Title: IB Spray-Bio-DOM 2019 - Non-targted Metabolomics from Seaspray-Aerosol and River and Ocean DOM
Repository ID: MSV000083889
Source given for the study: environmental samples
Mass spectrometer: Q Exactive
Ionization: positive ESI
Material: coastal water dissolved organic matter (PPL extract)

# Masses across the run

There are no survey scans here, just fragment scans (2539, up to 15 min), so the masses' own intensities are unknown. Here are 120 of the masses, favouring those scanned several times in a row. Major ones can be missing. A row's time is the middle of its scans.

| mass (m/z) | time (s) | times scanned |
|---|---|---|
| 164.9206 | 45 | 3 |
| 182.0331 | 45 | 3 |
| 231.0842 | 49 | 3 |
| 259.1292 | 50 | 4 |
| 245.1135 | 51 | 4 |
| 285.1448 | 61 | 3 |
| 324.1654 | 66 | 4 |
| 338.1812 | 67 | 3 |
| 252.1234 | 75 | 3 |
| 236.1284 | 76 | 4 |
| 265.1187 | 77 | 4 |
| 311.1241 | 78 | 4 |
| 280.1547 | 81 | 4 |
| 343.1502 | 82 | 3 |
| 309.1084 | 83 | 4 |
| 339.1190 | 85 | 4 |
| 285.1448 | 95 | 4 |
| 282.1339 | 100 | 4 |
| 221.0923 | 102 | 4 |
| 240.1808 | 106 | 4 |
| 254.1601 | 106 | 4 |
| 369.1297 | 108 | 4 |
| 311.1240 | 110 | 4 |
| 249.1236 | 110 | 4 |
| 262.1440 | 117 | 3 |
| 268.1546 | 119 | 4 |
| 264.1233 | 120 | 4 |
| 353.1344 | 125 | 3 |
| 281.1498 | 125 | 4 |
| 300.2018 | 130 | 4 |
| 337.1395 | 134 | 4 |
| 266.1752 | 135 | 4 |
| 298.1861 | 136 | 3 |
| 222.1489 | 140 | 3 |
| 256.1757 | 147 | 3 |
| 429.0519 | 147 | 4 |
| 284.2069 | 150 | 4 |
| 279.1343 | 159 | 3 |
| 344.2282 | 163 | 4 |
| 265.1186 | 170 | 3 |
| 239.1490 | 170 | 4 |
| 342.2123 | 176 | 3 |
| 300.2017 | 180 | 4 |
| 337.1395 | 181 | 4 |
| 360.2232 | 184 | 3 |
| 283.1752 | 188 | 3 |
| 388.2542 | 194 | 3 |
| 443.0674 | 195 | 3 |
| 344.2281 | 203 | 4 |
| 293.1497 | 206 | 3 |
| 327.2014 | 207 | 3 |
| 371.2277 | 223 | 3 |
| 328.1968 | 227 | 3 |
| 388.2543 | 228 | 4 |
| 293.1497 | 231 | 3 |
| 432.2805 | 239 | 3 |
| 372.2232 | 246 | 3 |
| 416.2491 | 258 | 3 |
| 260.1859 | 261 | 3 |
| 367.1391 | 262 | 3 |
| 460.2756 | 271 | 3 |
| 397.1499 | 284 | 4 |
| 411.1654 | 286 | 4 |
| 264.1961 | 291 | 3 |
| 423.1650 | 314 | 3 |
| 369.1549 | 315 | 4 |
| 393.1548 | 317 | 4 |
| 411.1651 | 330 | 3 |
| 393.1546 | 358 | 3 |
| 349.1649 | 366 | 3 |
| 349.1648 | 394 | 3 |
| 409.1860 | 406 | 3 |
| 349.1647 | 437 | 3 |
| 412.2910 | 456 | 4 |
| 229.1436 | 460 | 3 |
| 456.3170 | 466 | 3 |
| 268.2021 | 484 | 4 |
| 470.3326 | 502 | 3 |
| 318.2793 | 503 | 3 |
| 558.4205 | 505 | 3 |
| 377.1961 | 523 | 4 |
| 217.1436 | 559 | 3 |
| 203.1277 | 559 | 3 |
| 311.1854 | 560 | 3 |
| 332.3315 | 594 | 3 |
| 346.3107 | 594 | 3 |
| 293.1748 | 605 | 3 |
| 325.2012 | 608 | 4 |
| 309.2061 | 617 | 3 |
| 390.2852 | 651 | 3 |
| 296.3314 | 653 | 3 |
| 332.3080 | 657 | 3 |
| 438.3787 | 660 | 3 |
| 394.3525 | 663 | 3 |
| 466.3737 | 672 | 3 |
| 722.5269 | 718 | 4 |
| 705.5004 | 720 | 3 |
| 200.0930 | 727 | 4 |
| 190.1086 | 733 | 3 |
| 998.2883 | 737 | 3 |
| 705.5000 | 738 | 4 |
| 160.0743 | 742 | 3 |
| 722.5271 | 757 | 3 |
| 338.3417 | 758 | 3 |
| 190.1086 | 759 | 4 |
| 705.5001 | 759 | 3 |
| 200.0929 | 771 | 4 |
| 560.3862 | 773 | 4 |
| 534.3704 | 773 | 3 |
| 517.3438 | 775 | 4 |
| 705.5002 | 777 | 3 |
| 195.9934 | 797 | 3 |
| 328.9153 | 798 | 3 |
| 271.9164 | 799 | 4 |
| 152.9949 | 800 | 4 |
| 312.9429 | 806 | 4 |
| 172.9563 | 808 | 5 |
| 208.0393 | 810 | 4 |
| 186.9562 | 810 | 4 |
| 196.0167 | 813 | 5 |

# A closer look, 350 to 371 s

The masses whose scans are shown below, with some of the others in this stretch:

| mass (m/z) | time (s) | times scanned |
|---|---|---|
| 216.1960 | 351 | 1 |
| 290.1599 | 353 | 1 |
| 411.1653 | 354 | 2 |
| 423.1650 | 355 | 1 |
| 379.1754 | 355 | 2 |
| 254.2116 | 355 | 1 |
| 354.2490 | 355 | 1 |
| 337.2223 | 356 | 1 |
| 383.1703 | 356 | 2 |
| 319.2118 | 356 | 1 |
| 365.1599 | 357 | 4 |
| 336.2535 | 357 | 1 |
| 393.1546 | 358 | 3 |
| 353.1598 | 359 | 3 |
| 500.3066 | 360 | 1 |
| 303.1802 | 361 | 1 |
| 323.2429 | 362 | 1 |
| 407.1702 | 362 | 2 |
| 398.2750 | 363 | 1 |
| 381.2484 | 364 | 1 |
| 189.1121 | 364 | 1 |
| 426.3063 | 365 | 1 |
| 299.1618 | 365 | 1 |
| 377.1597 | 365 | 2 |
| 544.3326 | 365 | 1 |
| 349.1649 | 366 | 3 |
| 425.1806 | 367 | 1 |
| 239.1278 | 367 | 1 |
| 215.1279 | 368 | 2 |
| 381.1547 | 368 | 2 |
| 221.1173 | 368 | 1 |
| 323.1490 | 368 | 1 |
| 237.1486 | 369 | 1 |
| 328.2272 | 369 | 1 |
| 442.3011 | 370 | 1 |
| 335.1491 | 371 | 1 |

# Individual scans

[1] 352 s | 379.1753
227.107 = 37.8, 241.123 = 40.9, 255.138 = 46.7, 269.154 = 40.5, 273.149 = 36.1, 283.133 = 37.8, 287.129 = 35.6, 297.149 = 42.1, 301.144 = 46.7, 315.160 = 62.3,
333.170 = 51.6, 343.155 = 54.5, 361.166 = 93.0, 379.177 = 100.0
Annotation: C20H27O7+; most likely C20H26O7 as [M+H]+. No structure assigned. Estimated probability 0.96.
Peak assignments: 227.107 = C15H15O2+; 241.123 = C16H17O2+; 255.138 = C17H19O2+; 269.154 = C18H21O2+; 273.149 = C17H21O3+; 283.133 = C18H19O3+; 297.149 = C19H21O3+; 301.144 = C18H21O4+ (C2H6O3 lost); 315.160 = C19H23O4+ (CH2O2 + H2O lost); 333.170 = C19H25O5+ (CH2O2 lost); 343.155 = C20H23O5+ (2 H2O lost); 361.166 = C20H25O6+ (H2O lost); 379.177 = C20H27O7+ (precursor)

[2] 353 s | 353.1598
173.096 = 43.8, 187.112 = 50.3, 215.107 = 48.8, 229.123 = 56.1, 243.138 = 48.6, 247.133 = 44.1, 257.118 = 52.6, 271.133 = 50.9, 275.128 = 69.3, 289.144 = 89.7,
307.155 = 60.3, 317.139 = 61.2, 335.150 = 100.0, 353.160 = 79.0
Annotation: C18H25O7+; most likely C18H24O7 as [M+H]+. No structure assigned. Estimated probability 0.83.
Peak assignments: 173.096 = C12H13O+; 187.112 = C13H15O+; 215.107 = C14H15O2+; 229.123 = C15H17O2+; 243.138 = C16H19O2+; 247.133 = C15H19O3+; 257.118 = C16H17O3+; 271.133 = C17H19O3+; 275.128 = C16H19O4+ (C2H6O3 lost); 289.144 = C17H21O4+ (CH2O2 + H2O lost); 307.155 = C17H23O5+ (CH2O2 lost); 317.139 = C18H21O5+ (2 H2O lost); 335.150 = C18H23O6+ (H2O lost); 353.160 = C18H25O7+ (precursor)

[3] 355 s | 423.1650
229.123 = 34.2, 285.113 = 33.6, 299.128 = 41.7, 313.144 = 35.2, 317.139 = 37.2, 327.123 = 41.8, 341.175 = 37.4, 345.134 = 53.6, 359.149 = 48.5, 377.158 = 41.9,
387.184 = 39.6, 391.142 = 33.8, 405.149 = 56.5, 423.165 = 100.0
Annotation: C21H27O9+; most likely C21H26O9 as [M+H]+. No structure assigned. Estimated probability 0.84. Class: Prenol lipids.
Peak assignments: 229.123 = C15H17O2+; 285.113 = C17H17O4+; 299.128 = C18H19O4+; 313.144 = C19H21O4+; 317.139 = C18H21O5+; 327.123 = C19H19O5+; 345.134 = C19H21O6+ (C2H6O3 lost); 359.149 = C20H23O6+ (CH2O2 + H2O lost); 423.165 = C21H27O9+ (precursor)

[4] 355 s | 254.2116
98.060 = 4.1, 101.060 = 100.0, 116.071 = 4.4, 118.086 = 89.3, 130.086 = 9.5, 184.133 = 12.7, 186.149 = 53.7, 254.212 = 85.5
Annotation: Composition C15H28NO2+; not identified further. Estimated probability 1.00.
Peak assignments: 98.060 = C5H8NO+; 101.060 = C5H9O2+; 116.071 = C5H10NO2+; 118.086 = C5H12NO2+; 130.086 = C6H12NO2+; 184.133 = C10H18NO2+ (C5H10 lost); 186.149 = C10H20NO2+ (C5H8 lost); 254.212 = C15H28NO2+ (precursor)

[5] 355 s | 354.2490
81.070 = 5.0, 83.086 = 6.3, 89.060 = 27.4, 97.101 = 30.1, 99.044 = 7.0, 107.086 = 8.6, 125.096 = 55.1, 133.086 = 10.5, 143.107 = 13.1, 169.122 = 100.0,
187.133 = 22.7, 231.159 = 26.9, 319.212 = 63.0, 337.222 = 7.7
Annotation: C16H36NO7+; most likely C16H32O7 as [M+NH4]+. No structure assigned. Estimated probability 1.00.
Peak assignments: 81.070 = C6H9+; 83.086 = C6H11+; 89.060 = C4H9O2+; 97.101 = C7H13+; 99.044 = C5H7O2+; 107.086 = C8H11+; 125.096 = C8H13O+; 133.086 = C6H13O3+; 143.107 = C8H15O2+; 169.122 = C10H17O2+; 187.133 = C10H19O3+; 319.212 = C16H31O6+ (H2O + NH3 lost); 337.222 = C16H33O7+ (NH3 lost)

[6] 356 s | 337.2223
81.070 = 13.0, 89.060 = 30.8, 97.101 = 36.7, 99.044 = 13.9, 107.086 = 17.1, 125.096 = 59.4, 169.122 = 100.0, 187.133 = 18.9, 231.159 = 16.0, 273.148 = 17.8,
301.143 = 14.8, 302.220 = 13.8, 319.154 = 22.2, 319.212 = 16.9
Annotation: Appears at about the same time as scan 5, and the two masses fit one molecule, C16H32O7, as [M+NH4]+ there and [M+H]+ here. The ion is then C16H33O7+.
Peak assignments: 81.070 = C6H9+; 89.060 = C4H9O2+; 97.101 = C7H13+; 99.044 = C5H7O2+; 107.086 = C8H11+; 125.096 = C8H13O+; 169.122 = C10H17O2+; 187.133 = C10H19O3+; 231.159 = C12H23O4+; 319.212 = C16H31O6+ (H2O lost)

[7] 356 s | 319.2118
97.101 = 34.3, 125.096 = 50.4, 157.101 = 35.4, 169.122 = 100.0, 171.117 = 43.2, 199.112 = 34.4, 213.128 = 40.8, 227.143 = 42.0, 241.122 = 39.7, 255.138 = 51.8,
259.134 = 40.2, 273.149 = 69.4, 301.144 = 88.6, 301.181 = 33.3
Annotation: C16H31O6+; most likely C16H30O6 as [M+H]+. No structure assigned. Estimated probability 0.89.
Peak assignments: 97.101 = C7H13+; 125.096 = C8H13O+; 157.101 = C12H13+; 169.122 = C10H17O2+; 171.117 = C13H15+

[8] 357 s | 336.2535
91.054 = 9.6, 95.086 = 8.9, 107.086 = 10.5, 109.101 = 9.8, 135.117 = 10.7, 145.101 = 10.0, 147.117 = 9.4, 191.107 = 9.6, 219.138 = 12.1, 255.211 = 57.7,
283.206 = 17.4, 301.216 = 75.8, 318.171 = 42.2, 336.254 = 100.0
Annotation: Composition C20H34NO3+; not identified further. Estimated probability 1.00.
Peak assignments: 91.054 = C7H7+; 95.086 = C7H11+; 107.086 = C8H11+; 109.101 = C8H13+; 135.117 = C10H15+; 145.101 = C11H13+; 147.117 = C11H15+; 191.107 = C12H15O2+; 219.138 = C14H19O2+; 255.211 = C19H27+; 283.206 = C20H27O+ (2 H2O + NH3 lost); 301.216 = C20H29O2+ (H2O + NH3 lost); 336.254 = C20H34NO3+ (precursor)

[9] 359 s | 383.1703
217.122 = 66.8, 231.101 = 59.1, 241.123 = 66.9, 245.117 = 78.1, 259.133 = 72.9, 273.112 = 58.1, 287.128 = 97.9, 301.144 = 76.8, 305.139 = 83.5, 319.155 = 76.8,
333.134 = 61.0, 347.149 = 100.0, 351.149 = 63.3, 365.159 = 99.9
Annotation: C19H27O8+; most likely C19H26O8 as [M+H]+. No structure assigned. Estimated probability 0.95.
Peak assignments: 217.122 = C14H17O2+; 231.101 = C14H15O3+; 241.123 = C16H17O2+; 245.117 = C15H17O3+; 259.133 = C16H19O3+; 273.112 = C16H17O4+; 287.128 = C17H19O4+; 301.144 = C18H21O4+; 305.139 = C17H21O5+ (C2H6O3 lost); 319.155 = C18H23O5+ (CH2O2 + H2O lost); 333.134 = C18H21O6+; 347.149 = C19H23O6+ (2 H2O lost); 365.159 = C19H25O7+ (H2O lost)

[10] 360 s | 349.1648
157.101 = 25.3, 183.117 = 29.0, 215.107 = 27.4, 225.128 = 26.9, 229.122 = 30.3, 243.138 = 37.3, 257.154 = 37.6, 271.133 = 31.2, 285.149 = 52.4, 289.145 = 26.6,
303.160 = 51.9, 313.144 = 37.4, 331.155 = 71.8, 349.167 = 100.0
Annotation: Composition C19H25O6+; not identified further. Estimated probability 1.00.
Peak assignments: 157.101 = C12H13+; 183.117 = C14H15+; 215.107 = C14H15O2+; 225.128 = C16H17O+; 229.122 = C15H17O2+; 243.138 = C16H19O2+; 257.154 = C17H21O2+ (C2H4O4 lost); 271.133 = C17H19O3+ (C2H6O3 lost); 285.149 = C18H21O3+ (CH2O2 + H2O lost); 303.160 = C18H23O4+ (CH2O2 lost); 313.144 = C19H21O4+ (2 H2O lost); 331.155 = C19H23O5+ (H2O lost); 349.167 = C19H25O6+ (precursor)

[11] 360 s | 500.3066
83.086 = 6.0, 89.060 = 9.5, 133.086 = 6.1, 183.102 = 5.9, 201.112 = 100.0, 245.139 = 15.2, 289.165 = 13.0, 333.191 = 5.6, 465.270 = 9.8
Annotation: C22H46NO11+; most likely C22H42O11 as [M+NH4]+. No structure assigned. Estimated probability 0.97.
Peak assignments: 83.086 = C6H11+; 89.060 = C4H9O2+; 133.086 = C6H13O3+; 183.102 = C10H15O3+; 201.112 = C10H17O4+; 245.139 = C12H21O5+; 465.270 = C22H41O10+ (H2O + NH3 lost)

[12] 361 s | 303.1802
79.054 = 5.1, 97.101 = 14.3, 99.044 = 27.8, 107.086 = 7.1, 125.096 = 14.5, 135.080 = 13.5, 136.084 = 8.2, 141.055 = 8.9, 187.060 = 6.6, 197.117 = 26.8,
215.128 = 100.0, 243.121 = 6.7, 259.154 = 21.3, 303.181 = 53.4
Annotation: C15H27O6+; most likely C15H26O6 as [M+H]+. No structure assigned. Estimated probability 0.90.
Peak assignments: 79.054 = C6H7+; 97.101 = C7H13+; 99.044 = C5H7O2+; 107.086 = C8H11+; 125.096 = C8H13O+; 135.080 = C9H11O+; 141.055 = C7H9O3+; 187.060 = C8H11O5+; 197.117 = C11H17O3+; 215.128 = C11H19O4+ (C4H8O2 lost); 259.154 = C13H23O5+ (C2H4O lost); 303.181 = C15H27O6+ (precursor)
Ranked candidates for C15H26O6 [M+H]+: 17% O=C1CCCCCCCC(=O)OCCOCCOCCO1 (in silico); 83% other

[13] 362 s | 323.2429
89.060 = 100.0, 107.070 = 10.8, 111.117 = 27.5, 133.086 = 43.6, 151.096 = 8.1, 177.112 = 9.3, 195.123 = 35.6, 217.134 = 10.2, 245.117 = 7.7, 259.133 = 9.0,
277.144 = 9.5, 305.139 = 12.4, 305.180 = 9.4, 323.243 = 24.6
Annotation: Tentative composition C16H35O6+. Estimated probability 0.56.
Peak assignments: 89.060 = C4H9O2+; 107.070 = C4H11O3+; 111.117 = C8H15+; 133.086 = C6H13O3+; 151.096 = C6H15O4+; 177.112 = C8H17O4+; 195.123 = C8H19O5+; 323.243 = C16H35O6+ (precursor)

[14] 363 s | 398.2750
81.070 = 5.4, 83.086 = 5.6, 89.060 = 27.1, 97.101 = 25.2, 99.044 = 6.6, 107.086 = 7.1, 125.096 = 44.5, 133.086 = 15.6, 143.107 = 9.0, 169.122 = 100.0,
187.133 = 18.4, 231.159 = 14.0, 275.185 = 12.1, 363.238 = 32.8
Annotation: C18H40NO8+; most likely C18H36O8 as [M+NH4]+. No structure assigned. Estimated probability 1.00.
Peak assignments: 81.070 = C6H9+; 83.086 = C6H11+; 89.060 = C4H9O2+; 97.101 = C7H13+; 99.044 = C5H7O2+; 107.086 = C8H11+; 125.096 = C8H13O+; 133.086 = C6H13O3+; 143.107 = C8H15O2+; 169.122 = C10H17O2+; 187.133 = C10H19O3+; 363.238 = C18H35O7+ (H2O + NH3 lost)

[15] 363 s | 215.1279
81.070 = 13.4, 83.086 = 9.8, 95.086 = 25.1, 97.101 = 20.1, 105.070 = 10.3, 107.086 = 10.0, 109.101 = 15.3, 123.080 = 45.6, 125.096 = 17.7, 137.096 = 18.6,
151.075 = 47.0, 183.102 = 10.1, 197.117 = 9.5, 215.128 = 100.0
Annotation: Composition C11H19O4+; not identified further. Estimated probability 1.00.
Peak assignments: 81.070 = C6H9+; 83.086 = C6H11+; 95.086 = C7H11+; 97.101 = C7H13+; 105.070 = C8H9+; 107.086 = C8H11+; 109.101 = C8H13+; 123.080 = C8H11O+ (C3H8O3 lost); 125.096 = C8H13O+ (C3H6O3 lost); 137.096 = C9H13O+ (C2H6O3 lost); 151.075 = C9H11O2+; 183.102 = C10H15O3+ (CH4O lost); 197.117 = C11H17O3+ (H2O lost); 215.128 = C11H19O4+ (precursor)

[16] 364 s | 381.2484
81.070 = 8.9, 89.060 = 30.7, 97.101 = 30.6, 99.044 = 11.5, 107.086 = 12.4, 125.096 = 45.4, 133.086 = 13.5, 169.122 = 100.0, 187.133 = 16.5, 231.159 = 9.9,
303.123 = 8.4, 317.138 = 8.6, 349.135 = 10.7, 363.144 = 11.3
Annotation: Comes out with scan 14, and together they fit one molecule, C18H36O8, as [M+NH4]+ there and [M+H]+ here. That would make the ion C18H37O8+.
Peak assignments: 81.070 = C6H9+; 89.060 = C4H9O2+; 97.101 = C7H13+; 99.044 = C5H7O2+; 107.086 = C8H11+; 125.096 = C8H13O+; 133.086 = C6H13O3+; 169.122 = C10H17O2+; 187.133 = C10H19O3+; 231.159 = C12H23O4+

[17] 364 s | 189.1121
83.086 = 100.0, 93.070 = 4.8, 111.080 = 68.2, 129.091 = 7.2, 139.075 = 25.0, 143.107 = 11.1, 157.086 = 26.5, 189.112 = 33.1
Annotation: Tentatively Suberic acid monomethyl ester, COC(=O)CCCCCCC(=O)O or a related isomer (C9H16O4, [M+H]+). Estimated probability 0.51.
Peak assignments: 83.086 = C6H11+; 93.070 = C7H9+; 111.080 = C7H11O+ (C2H6O3 lost); 129.091 = C7H13O2+ (C2H4O2 lost); 139.075 = C8H11O2+; 143.107 = C8H15O2+ (CH2O2 lost); 157.086 = C8H13O3+ (CH4O lost); 189.112 = C9H17O4+ (precursor)
Ranked candidates for C9H16O4 [M+H]+: 35% Suberic acid monomethyl ester, COC(=O)CCCCCCC(=O)O; 10% Azelaic acid, O=C(O)CCCCCCCC(=O)O; 55% other

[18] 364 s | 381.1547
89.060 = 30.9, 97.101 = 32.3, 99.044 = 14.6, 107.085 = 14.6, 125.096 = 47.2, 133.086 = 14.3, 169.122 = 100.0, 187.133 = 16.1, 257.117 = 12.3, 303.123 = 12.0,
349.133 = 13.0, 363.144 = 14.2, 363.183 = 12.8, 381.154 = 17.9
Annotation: C19H25O8+; most likely C19H24O8 as [M+H]+. No structure assigned. Estimated probability 0.91.
Peak assignments: 89.060 = C4H9O2+; 97.101 = C7H13+; 99.044 = C5H7O2+; 107.085 = C8H11+; 125.096 = C8H13O+; 133.086 = C6H13O3+; 169.122 = C10H17O2+; 187.133 = C10H19O3+; 257.117 = C16H17O3+; 303.123 = C17H19O5+ (C2H6O3 lost); 363.144 = C19H23O7+ (H2O lost); 381.154 = C19H25O8+ (precursor)
Ranked candidates for C19H24O8 [M+H]+: 15% Cedronolactone E, CC1C(O)C2=C3C(C)(CC4OC(=O)C(O)C1C34CO)C1OC(=O)CC1(C)O2; 4% Polyandrol, CC1=CC(=O)OC1C1(C)CC2OC(=O)C(O)C3C(C)C(O)C4(O)OCC23C14; 81% other

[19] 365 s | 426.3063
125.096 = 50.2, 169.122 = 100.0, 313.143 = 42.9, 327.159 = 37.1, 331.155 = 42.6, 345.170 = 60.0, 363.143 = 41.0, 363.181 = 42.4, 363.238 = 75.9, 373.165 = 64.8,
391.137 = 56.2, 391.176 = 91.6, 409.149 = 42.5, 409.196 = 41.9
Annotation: Tentative composition C20H44NO8+. A better scan would help confirm this. Much of the strong signal is not assigned to this ion.

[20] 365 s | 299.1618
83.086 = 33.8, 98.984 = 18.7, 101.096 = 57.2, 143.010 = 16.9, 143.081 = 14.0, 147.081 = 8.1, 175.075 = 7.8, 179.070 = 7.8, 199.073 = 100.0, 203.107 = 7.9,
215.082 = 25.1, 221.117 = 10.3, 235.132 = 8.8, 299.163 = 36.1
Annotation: Likely Bis(2-butoxyethyl) hydrogen phosphate, CCCCOCCOP(=O)(O)OCCOCCCC or a close isomer (C12H27O6P, [M+H]+). Estimated probability 0.81. Class: Organic phosphoric acids and derivatives.
Peak assignments: 83.086 = C6H11+; 98.984 = H4O4P+; 101.096 = C6H13O+; 143.010 = C2H8O5P+; 147.081 = C10H11O+; 199.073 = C6H16O5P+; 299.163 = C12H28O6P+ (precursor)
Ranked candidates for C12H27O6P [M+H]+: 28% Bis(2-butoxyethyl) hydrogen phosphate, CCCCOCCOP(=O)(O)OCCOCCCC; 72% other

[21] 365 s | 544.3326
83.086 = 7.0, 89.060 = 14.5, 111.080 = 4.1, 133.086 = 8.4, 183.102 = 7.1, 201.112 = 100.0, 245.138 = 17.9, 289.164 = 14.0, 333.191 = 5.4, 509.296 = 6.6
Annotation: Tentatively O=C(CCCCCCC(=O)OCCOCCOCCOCCO)OCCOCCOCCOCCO (C24H46O12, [M+NH4]+). Estimated probability 0.62. Class: Fatty Acyls.
Peak assignments: 83.086 = C6H11+; 89.060 = C4H9O2+; 111.080 = C7H11O+; 133.086 = C6H13O3+; 183.102 = C10H15O3+; 201.112 = C10H17O4+; 245.138 = C12H21O5+; 289.164 = C14H25O6+; 509.296 = C24H45O11+ (H2O + NH3 lost)
Ranked candidates for C24H46O12 [M+NH4]+: 62% O=C(CCCCCCC(=O)OCCOCCOCCOCCO)OCCOCCOCCOCCO; 38% other

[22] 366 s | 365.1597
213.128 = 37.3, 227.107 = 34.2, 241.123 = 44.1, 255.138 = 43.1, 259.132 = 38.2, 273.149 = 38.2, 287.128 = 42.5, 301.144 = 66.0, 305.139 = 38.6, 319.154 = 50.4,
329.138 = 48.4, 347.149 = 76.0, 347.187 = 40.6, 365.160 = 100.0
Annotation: Composition C19H25O7+; not identified further. Estimated probability 1.00.
Peak assignments: 213.128 = C15H17O+; 227.107 = C15H15O2+; 241.123 = C16H17O2+; 255.138 = C17H19O2+; 259.132 = C16H19O3+; 273.149 = C17H21O3+ (C2H4O4 lost); 287.128 = C17H19O4+ (C2H6O3 lost); 301.144 = C18H21O4+ (CH2O2 + H2O lost); 305.139 = C17H21O5+ (C2H4O2 lost); 319.154 = C18H23O5+ (CH2O2 lost); 329.138 = C19H21O5+ (2 H2O lost); 347.149 = C19H23O6+ (H2O lost); 365.160 = C19H25O7+ (precursor)

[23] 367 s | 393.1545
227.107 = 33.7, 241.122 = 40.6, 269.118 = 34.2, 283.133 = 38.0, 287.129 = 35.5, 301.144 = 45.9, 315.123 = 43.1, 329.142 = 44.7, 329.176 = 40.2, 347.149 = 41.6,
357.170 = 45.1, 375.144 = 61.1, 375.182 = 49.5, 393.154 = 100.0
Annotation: Composition C20H25O8+; not identified further. Estimated probability 1.00.
Peak assignments: 227.107 = C15H15O2+; 241.122 = C16H17O2+; 269.118 = C17H17O3+; 283.133 = C18H19O3+; 287.129 = C17H19O4+; 301.144 = C18H21O4+ (C2H4O4 lost); 315.123 = C18H19O5+ (C2H6O3 lost); 347.149 = C19H23O6+ (CH2O2 lost); 375.144 = C20H23O7+ (H2O lost); 393.154 = C20H25O8+ (precursor)

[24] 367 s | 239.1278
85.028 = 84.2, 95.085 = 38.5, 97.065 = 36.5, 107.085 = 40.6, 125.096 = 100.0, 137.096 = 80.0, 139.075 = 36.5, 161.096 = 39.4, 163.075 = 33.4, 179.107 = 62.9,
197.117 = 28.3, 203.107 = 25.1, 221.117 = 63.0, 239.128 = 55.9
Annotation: C13H19O4+; most likely C13H18O4 as [M+H]+. No structure assigned. Estimated probability 0.96.
Peak assignments: 85.028 = C4H5O2+; 95.085 = C7H11+; 97.065 = C6H9O+; 107.085 = C8H11+; 125.096 = C8H13O+; 137.096 = C9H13O+; 139.075 = C8H11O2+; 161.096 = C11H13O+ (C2H6O3 lost); 163.075 = C10H11O2+ (C3H8O2 lost); 179.107 = C11H15O2+ (C2H4O2 lost); 197.117 = C11H17O3+ (C2H2O lost); 203.107 = C13H15O2+ (2 H2O lost); 221.117 = C13H17O3+ (H2O lost); 239.128 = C13H19O4+ (precursor)

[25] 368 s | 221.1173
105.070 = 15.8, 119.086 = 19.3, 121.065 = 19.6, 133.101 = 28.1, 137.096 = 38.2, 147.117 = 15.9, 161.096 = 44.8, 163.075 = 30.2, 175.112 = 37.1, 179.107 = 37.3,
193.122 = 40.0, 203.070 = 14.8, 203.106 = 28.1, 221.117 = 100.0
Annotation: Composition C13H17O3+; not identified further. Estimated probability 1.00.
Peak assignments: 105.070 = C8H9+; 119.086 = C9H11+; 121.065 = C8H9O+; 133.101 = C10H13+ (C3H4O3 lost); 137.096 = C9H13O+ (C4H4O2 lost); 147.117 = C11H15+ (C2H2O3 lost); 161.096 = C11H13O+ (C2H4O2 lost); 163.075 = C10H11O2+ (C3H6O lost); 175.112 = C12H15O+ (CH2O2 lost); 179.107 = C11H15O2+ (C2H2O lost); 193.122 = C12H17O2+ (CO lost); 221.117 = C13H17O3+ (precursor)

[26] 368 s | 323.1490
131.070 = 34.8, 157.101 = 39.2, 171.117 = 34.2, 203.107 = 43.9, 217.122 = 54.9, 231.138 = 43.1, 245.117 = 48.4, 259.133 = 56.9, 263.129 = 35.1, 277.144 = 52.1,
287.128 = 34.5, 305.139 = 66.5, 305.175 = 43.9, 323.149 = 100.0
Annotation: C17H23O6+; most likely C17H22O6 as [M+H]+. No structure assigned. Estimated probability 0.90.
Peak assignments: 131.070 = C6H11O3+; 157.101 = C12H13+; 171.117 = C13H15+; 203.107 = C13H15O2+; 217.122 = C14H17O2+; 231.138 = C15H19O2+ (C2H4O4 lost); 245.117 = C15H17O3+ (C2H6O3 lost); 259.133 = C16H19O3+ (CH2O2 + H2O lost); 263.129 = C15H19O4+ (C2H4O2 lost); 277.144 = C16H21O4+ (CH2O2 lost); 287.128 = C17H19O4+ (2 H2O lost); 305.139 = C17H21O5+ (H2O lost); 323.149 = C17H23O6+ (precursor)

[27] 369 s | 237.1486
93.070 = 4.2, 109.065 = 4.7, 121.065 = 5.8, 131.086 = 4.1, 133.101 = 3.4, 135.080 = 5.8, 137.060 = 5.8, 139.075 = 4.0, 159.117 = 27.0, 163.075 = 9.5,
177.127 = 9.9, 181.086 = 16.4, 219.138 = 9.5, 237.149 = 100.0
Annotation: C14H21O3+; most likely C14H20O3 as [M+H]+. No structure assigned. Estimated probability 0.90.
Peak assignments: 93.070 = C7H9+; 109.065 = C7H9O+; 121.065 = C8H9O+; 131.086 = C10H11+; 133.101 = C10H13+; 135.080 = C9H11O+; 137.060 = C8H9O2+; 139.075 = C8H11O2+ (C6H10O lost); 159.117 = C12H15+ (C2H6O3 lost); 163.075 = C10H11O2+ (C4H10O lost); 177.127 = C12H17O+ (C2H4O2 lost); 181.086 = C10H13O3+ (C4H8 lost); 219.138 = C14H19O2+ (H2O lost); 237.149 = C14H21O3+ (precursor)

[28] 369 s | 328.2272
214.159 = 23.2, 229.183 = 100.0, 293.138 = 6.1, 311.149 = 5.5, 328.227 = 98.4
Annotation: Tentative composition C21H30NO2+. Estimated probability 0.80.
Peak assignments: 214.159 = C15H20N+; 229.183 = C16H23N+•; 328.227 = C21H30NO2+ (precursor)

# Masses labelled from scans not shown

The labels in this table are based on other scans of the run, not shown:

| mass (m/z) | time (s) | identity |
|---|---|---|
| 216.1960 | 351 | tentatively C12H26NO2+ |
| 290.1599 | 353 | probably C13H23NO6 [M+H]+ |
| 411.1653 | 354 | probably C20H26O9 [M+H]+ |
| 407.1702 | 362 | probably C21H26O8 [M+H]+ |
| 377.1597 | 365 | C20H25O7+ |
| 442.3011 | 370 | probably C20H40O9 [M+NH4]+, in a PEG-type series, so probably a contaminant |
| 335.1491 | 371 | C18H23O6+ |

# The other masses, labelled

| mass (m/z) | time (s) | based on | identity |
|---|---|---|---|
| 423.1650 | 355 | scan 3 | probably C21H26O9 [M+H]+ |
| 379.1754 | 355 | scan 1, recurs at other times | probably C20H26O7 [M+H]+ (perhaps background, or a peak's tail) |
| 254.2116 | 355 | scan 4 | C15H28NO2+ |
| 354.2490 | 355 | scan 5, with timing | probably [M+NH4]+ of the molecule that gives 337.2223 (C16H32O7) |
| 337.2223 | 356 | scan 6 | probably C16H32O7 [M+H]+ |
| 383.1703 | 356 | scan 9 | probably C19H26O8 [M+H]+ |
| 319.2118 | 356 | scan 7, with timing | probably [M+H-H2O]+ of the molecule that gives 337.2223 (C16H32O7) |
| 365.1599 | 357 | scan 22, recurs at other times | C19H25O7+ (perhaps background, or a peak's tail) |
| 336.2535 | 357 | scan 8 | C20H34NO3+ |
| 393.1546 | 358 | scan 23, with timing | probably [M+H-H2O]+ of the molecule that gives 411.1653 (C20H26O9) |
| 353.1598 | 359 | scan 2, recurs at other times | probably C18H24O7 [M+H]+ (perhaps background, or a peak's tail) |
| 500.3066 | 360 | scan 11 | probably C22H42O11 [M+NH4]+, in a PEG-type series, so probably a contaminant |
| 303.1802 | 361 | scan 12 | probably C15H26O6 [M+H]+, in a PEG-type series, so probably a contaminant |
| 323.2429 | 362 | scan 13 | tentatively C16H35O6+ |
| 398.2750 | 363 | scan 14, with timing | probably [M+NH4]+ of the molecule that gives 381.2484 (C18H36O8) |
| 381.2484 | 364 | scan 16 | probably C18H36O8 [M+H]+ |
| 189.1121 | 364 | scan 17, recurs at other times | tentatively Suberic acid monomethyl ester or an isomer, C9H16O4 [M+H]+ (perhaps background, or a peak's tail) |
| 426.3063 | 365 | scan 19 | tentatively C20H44NO8+ (the spectrum may be mixed) |
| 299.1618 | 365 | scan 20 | likely Bis(2-butoxyethyl) hydrogen phosphate or an isomer, C12H27O6P [M+H]+, usually a lab contaminant |
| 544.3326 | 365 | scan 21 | tentatively O=C(CCCCCCC(=O)OCCOCCOCCOCCO)OCCOCCOCCOCCO, C24H46O12 [M+NH4]+, usually a lab contaminant |
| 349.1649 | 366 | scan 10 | C19H25O6+ |
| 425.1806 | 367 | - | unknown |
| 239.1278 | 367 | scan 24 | probably C13H18O4 [M+H]+ |
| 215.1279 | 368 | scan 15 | C11H19O4+, in a PEG-type series, so probably a contaminant |
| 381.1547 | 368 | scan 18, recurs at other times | probably C19H24O8 [M+H]+ (perhaps background, or a peak's tail) |
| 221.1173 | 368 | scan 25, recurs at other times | C13H17O3+ (perhaps background, or a peak's tail) |
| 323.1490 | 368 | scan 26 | probably C17H22O6 [M+H]+ |
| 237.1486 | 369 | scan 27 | probably C14H20O3 [M+H]+ |
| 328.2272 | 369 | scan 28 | tentatively C21H30NO2+ |

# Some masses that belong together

- At 354 s, 2 masses probably come from one molecule, C20H26O9: 411.1653 [M+H]+ and 393.1546 [M+H-H2O]+.
- At 356 s, 3 masses probably come from one molecule, C16H32O7: 337.2223 [M+H]+, 354.2490 [M+NH4]+ and 319.2118 [M+H-H2O]+.
- At 364 s, 2 masses probably come from one molecule, C18H36O8: 381.2484 [M+H]+ and 398.2750 [M+NH4]+.